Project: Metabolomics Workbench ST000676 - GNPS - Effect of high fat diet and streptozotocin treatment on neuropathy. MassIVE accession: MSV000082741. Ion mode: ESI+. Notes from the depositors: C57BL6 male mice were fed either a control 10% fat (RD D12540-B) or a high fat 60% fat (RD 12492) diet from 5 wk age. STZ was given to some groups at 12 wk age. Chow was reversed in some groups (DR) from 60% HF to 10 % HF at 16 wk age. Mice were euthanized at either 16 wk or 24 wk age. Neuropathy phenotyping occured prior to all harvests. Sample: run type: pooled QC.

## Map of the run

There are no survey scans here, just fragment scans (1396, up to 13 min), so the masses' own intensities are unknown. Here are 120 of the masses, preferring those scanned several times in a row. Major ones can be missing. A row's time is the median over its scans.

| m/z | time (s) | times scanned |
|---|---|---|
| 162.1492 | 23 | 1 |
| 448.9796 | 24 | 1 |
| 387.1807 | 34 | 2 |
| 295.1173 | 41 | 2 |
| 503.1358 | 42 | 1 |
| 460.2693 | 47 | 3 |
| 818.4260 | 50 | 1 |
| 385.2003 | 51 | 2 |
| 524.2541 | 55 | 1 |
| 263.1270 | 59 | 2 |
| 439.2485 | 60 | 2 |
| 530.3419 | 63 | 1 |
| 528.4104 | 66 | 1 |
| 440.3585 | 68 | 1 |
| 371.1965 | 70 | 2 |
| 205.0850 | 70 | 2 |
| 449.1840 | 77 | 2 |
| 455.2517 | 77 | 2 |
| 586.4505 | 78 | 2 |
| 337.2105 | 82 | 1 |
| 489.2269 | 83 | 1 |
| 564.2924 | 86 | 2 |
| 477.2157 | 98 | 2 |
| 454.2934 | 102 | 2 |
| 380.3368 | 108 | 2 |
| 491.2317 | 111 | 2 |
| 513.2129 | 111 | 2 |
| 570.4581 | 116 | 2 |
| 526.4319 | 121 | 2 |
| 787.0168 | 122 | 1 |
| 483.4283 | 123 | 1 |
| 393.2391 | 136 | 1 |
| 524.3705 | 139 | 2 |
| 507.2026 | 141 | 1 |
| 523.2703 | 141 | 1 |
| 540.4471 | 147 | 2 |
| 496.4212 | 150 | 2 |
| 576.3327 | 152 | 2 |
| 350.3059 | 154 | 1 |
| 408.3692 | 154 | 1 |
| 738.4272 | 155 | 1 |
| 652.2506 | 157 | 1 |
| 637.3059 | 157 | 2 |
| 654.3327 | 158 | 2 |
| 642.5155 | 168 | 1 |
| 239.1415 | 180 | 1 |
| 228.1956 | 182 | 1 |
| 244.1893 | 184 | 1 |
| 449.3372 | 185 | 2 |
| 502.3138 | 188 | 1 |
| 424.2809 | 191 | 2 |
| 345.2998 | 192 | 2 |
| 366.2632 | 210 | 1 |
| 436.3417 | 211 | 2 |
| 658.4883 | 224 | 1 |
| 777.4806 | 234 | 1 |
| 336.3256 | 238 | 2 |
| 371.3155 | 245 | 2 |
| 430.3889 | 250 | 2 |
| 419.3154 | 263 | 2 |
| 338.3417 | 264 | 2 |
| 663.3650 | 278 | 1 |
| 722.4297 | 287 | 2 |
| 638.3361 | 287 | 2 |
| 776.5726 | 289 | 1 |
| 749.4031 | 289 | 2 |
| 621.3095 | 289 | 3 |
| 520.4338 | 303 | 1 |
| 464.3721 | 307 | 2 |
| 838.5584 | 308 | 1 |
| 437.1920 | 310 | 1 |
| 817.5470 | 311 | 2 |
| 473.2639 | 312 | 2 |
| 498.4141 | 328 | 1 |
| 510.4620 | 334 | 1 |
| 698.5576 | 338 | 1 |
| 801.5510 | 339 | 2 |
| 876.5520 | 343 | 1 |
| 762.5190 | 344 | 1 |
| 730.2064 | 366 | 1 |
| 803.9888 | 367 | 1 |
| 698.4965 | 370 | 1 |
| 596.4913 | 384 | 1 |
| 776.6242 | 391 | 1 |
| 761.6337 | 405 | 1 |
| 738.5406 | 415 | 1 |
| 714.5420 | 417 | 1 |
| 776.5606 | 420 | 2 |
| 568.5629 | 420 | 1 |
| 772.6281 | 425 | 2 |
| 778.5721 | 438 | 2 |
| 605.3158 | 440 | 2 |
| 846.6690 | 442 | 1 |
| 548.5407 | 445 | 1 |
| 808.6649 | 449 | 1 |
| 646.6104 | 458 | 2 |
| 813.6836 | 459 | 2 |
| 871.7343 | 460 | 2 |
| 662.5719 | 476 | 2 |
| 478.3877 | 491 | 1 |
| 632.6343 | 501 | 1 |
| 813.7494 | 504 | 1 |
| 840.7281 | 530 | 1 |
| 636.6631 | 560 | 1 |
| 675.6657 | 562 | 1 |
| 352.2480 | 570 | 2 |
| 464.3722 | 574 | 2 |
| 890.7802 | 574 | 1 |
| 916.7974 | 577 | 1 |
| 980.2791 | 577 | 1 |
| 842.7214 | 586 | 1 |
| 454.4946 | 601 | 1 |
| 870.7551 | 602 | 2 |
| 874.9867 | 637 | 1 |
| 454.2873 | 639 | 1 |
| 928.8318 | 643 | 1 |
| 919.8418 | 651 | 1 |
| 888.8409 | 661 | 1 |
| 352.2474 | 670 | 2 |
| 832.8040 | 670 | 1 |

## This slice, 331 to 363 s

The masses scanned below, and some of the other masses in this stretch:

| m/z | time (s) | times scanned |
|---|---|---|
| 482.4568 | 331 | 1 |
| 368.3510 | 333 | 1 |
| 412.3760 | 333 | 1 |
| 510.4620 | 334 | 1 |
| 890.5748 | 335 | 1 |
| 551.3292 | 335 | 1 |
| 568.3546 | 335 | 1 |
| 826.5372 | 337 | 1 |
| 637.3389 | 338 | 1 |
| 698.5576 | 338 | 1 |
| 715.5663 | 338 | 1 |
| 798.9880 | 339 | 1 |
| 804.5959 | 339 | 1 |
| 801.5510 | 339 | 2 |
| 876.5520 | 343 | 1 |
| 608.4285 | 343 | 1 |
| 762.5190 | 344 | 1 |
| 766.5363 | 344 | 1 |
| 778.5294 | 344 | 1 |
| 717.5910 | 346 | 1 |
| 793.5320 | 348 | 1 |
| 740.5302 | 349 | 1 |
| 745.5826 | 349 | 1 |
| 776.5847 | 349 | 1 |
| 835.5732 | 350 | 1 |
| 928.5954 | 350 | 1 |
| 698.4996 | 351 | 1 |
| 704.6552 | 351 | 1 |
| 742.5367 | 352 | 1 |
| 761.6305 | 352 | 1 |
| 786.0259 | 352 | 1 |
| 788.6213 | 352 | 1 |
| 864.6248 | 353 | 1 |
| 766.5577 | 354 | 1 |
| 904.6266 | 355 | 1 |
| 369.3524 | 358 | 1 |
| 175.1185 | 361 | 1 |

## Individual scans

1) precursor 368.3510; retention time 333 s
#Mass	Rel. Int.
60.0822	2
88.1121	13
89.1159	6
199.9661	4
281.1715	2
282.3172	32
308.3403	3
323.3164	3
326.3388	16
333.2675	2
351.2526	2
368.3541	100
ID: The ion is C23H46NO2+. This scan alone may not settle the call.

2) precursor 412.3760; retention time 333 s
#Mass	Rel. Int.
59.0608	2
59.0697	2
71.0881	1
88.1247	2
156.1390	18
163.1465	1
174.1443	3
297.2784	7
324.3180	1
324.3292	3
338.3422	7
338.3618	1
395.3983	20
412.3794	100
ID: Likely formula C25H49NO3 ([M+H]+, ion C25H50NO3+). This scan alone may not settle the call. (p = 0.75).
Assigned peaks:
412.3794 C25H50NO3+ precursor
338.3422 C22H44NO+ loss of C3H6O2
297.2784 C19H37O2+ loss of C6H13NO
156.1390 C9H18NO+

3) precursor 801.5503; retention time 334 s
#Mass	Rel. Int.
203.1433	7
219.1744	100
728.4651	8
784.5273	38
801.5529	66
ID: Tentatively Irganox 3114, CC(C)(C)c1cc(Cn2c(=O)n(Cc3cc(C(C)(C)C)c(O)c(C(C)(C)C)c3)c(=O)n(Cc3cc(C(C)(C)C)c(O)c(C(C)(C)C)c3)c2=O)cc(C(C)(C)C)c1O (C48H69N3O6, [M+NH4]+). (p = 0.66).
Assigned peaks:
801.5529 C48H73N4O6+ precursor
784.5273 C48H70N3O6+ loss of NH3
728.4651 C44H62N3O6+ loss of C4H11N
219.1744 C15H23O+
203.1433 C14H19O+
Ranked candidates for C48H69N3O6 [M+NH4]+:
66% Irganox 3114, CC(C)(C)c1cc(Cn2c(=O)n(Cc3cc(C(C)(C)C)c(O)c(C(C)(C)C)c3)c(=O)n(Cc3cc(C(C)(C)C)c(O)c(C(C)(C)C)c3)c2=O)cc(C(C)(C)C)c1O
34% other

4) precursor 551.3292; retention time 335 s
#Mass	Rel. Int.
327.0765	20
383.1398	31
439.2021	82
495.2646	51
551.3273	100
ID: Tentatively bis(2,4-ditert-butylphenyl) phenyl phosphate, CC(C)(C)c1ccc(OP(=O)(Oc2ccccc2)Oc2ccc(C(C)(C)C)cc2C(C)(C)C)c(C(C)(C)C)c1 (C34H47O4P, [M+H]+). (p = 0.55). Likely class: Organic phosphoric acids and derivatives.
Assigned peaks:
551.3273 C34H48O4P+ precursor
495.2646 C30H40O4P+ loss of C4H8
439.2021 C26H32O4P+ loss of C8H16
383.1398 C22H24O4P+ loss of C12H24
327.0765 C18H16O4P+
Ranked candidates for C34H47O4P [M+H]+:
55% bis(2,4-ditert-butylphenyl) phenyl phosphate, CC(C)(C)c1ccc(OP(=O)(Oc2ccccc2)Oc2ccc(C(C)(C)C)cc2C(C)(C)C)c(C(C)(C)C)c1
45% other

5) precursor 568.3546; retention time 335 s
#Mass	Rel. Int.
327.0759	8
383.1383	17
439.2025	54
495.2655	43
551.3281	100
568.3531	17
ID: Appears at about the same time as scan 4, and the two masses fit one molecule, C34H47O4P, as [M+H]+ there and [M+NH4]+ here. That would make the ion C34H51NO4P+.
Assigned peaks:
568.3531 C34H51NO4P+ precursor
551.3281 C34H48O4P+ loss of NH3
495.2655 C30H40O4P+ loss of C4H11N
439.2025 C26H32O4P+ loss of C8H19N
383.1383 C22H24O4P+ loss of C12H27N
327.0759 C18H16O4P+
Ranked candidates for C34H47O4P [M+NH4]+:
22% bis(2,4-ditert-butylphenyl) phenyl phosphate, CC(C)(C)c1ccc(OP(=O)(Oc2ccccc2)Oc2ccc(C(C)(C)C)cc2C(C)(C)C)c(C(C)(C)C)c1
12% CC(C)(C)c1ccc(OP(=O)(Oc2ccc(C(C)(C)C)cc2)Oc2ccc(C(C)(C)C)cc2C(C)(C)C)cc1 (in silico)
66% other

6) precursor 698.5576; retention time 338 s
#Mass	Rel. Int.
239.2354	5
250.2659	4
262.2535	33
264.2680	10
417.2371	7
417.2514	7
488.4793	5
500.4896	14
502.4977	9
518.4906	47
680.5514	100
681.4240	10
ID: The ion is C40H76NO8+.

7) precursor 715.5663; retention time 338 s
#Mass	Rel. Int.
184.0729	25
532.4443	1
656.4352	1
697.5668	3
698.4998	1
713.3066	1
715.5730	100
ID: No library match. Candidate ion formulas, none certain: C48H75O4+, score 0.11.

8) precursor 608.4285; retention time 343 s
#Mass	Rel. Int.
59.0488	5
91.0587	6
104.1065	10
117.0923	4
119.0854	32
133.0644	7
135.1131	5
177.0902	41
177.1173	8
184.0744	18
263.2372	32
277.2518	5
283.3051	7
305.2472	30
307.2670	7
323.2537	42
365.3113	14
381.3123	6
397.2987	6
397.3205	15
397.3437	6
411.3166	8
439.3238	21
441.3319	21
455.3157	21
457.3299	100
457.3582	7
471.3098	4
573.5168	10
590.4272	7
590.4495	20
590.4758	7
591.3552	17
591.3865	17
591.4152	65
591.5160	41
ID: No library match. No formula scored well. Small ions: 119.0854 C9H11+, 104.1065 C5H14NO+.

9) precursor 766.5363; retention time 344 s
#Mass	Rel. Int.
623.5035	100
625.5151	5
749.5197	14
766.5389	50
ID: Best ion formula, uncertain: C43H77NO8P+. (p = 0.65)

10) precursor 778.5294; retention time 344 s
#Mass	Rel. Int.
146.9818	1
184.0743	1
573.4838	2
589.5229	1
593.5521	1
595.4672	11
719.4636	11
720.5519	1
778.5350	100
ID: Best ion formula, uncertain: C42H78NNaO8P+. (p = 0.51).
Assigned peaks:
778.5350 C42H78NNaO8P+ precursor
719.4636 C39H69NaO8P+ loss of C3H9N
146.9818 C2H5NaO4P+

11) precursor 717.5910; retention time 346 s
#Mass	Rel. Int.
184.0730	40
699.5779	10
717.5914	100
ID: Lipid SM 35:1;O2 (C40H81N2O6P, [M+H]+); chains and positions are not fixed. (p = 0.98).
Assigned peaks:
717.5914 C40H82N2O6P+ precursor
699.5779 C40H80N2O5P+ loss of H2O
184.0730 C5H15NO4P+

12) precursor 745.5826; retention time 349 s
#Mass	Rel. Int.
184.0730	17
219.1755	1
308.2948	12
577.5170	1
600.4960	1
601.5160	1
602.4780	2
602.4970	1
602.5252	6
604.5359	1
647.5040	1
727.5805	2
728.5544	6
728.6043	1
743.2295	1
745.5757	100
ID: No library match. Candidate ion formulas, none certain: C41H82N2O7P+, score 0.14. Mass differences fit NH3 to 728.5544.

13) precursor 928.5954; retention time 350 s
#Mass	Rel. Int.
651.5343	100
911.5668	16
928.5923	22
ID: Tentatively the lipid PI 40:6 (C49H83O13P, [M+NH4]+). (p = 0.58).
Assigned peaks:
928.5923 C49H87NO13P+ precursor
911.5668 C49H84O13P+ loss of NH3

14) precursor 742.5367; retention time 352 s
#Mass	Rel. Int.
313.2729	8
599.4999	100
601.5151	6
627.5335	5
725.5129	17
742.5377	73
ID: [M+NH4]+ of C41H73O8P; a weak lead is CCCCCC=CCC=CCC=CCC=CCCCC(=O)OC(COC(=O)CCCCCCCCCCCCCCC)COP(=O)(O)OCC or something close to it. (p = 0.52).
Assigned peaks:
742.5377 C41H77NO8P+ precursor
725.5129 C41H74O8P+ loss of NH3
601.5151 C39H69O4+ loss of C2H8NO4P
599.4999 C39H67O4+
313.2729 C19H37O3+

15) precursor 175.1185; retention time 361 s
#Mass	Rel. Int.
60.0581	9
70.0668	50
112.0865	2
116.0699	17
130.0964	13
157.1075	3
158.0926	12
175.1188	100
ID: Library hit: Arginine; C6H14N4O2; [M+H]+; N=C(N)NCCCC(N)C(=O)O. Stereochemistry is not determined.
Assigned peaks:
175.1188 C6H15N4O2+ precursor
158.0926 C6H12N3O2+ loss of NH3
157.1075 C6H13N4O+ loss of H2O
130.0964 C5H12N3O+ loss of CH3NO
116.0699 C5H10NO2+ (*CCCC(N)C(=O)O)
112.0865 C5H10N3+ loss of CH5NO2

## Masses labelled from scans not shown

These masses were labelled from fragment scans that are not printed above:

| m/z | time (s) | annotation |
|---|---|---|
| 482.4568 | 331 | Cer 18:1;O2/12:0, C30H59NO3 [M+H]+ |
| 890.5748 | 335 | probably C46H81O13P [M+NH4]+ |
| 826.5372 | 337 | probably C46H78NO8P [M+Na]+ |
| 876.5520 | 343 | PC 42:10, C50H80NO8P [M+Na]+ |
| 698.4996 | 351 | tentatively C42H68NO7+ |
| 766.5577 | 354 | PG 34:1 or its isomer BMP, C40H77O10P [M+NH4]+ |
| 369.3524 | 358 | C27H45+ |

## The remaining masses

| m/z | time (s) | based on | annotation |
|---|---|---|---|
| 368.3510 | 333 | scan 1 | probably C23H46NO2+ |
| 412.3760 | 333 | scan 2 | probably C25H49NO3 [M+H]+ |
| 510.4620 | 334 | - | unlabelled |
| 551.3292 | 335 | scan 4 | tentatively bis(2,4-ditert-butylphenyl) phenyl phosphate, C34H47O4P [M+H]+, usually a lab contaminant |
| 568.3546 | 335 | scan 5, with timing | probably [M+NH4]+ of the molecule that gives 551.3292 (tentatively bis(2,4-ditert-butylphenyl) phenyl phosphate), usually a lab contaminant |
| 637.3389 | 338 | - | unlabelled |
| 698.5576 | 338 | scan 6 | probably C40H76NO8+ |
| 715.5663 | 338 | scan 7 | unlabelled |
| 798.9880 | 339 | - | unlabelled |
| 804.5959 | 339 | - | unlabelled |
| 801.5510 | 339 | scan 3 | tentatively Irganox 3114, C48H69N3O6 [M+NH4]+, usually a lab contaminant |
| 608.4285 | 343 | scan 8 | unlabelled |
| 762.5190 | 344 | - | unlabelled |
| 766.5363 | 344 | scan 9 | tentatively C43H77NO8P+ |
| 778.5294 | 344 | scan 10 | tentatively C42H78NNaO8P+ |
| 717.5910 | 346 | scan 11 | SM 35:1;O2, C40H81N2O6P [M+H]+ |
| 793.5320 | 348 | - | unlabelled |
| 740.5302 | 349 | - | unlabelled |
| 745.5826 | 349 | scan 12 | unlabelled |
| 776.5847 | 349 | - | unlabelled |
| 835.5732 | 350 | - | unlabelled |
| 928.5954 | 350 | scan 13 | tentatively PI 40:6, C49H83O13P [M+NH4]+ |
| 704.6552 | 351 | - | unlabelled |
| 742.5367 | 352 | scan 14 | tentatively CCCCCC=CCC=CCC=CCC=CCCCC(=O)OC(COC(=O)CCCCCCCCCCCCCCC)COP(=O)(O)OCC or an isomer, C41H73O8P [M+NH4]+ |
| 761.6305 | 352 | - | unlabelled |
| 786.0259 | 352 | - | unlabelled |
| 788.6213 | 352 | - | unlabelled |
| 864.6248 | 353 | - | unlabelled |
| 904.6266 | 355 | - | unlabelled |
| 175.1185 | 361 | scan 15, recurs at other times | putatively Arginine, C6H14N4O2 [M+H]+ (perhaps background, or a peak's tail) |

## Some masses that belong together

- At 335 s, 2 masses probably come from one molecule, tentatively bis(2,4-ditert-butylphenyl) phenyl phosphate (C34H47O4P), usually a lab contaminant: 551.3292 [M+H]+ and 568.3546 [M+NH4]+.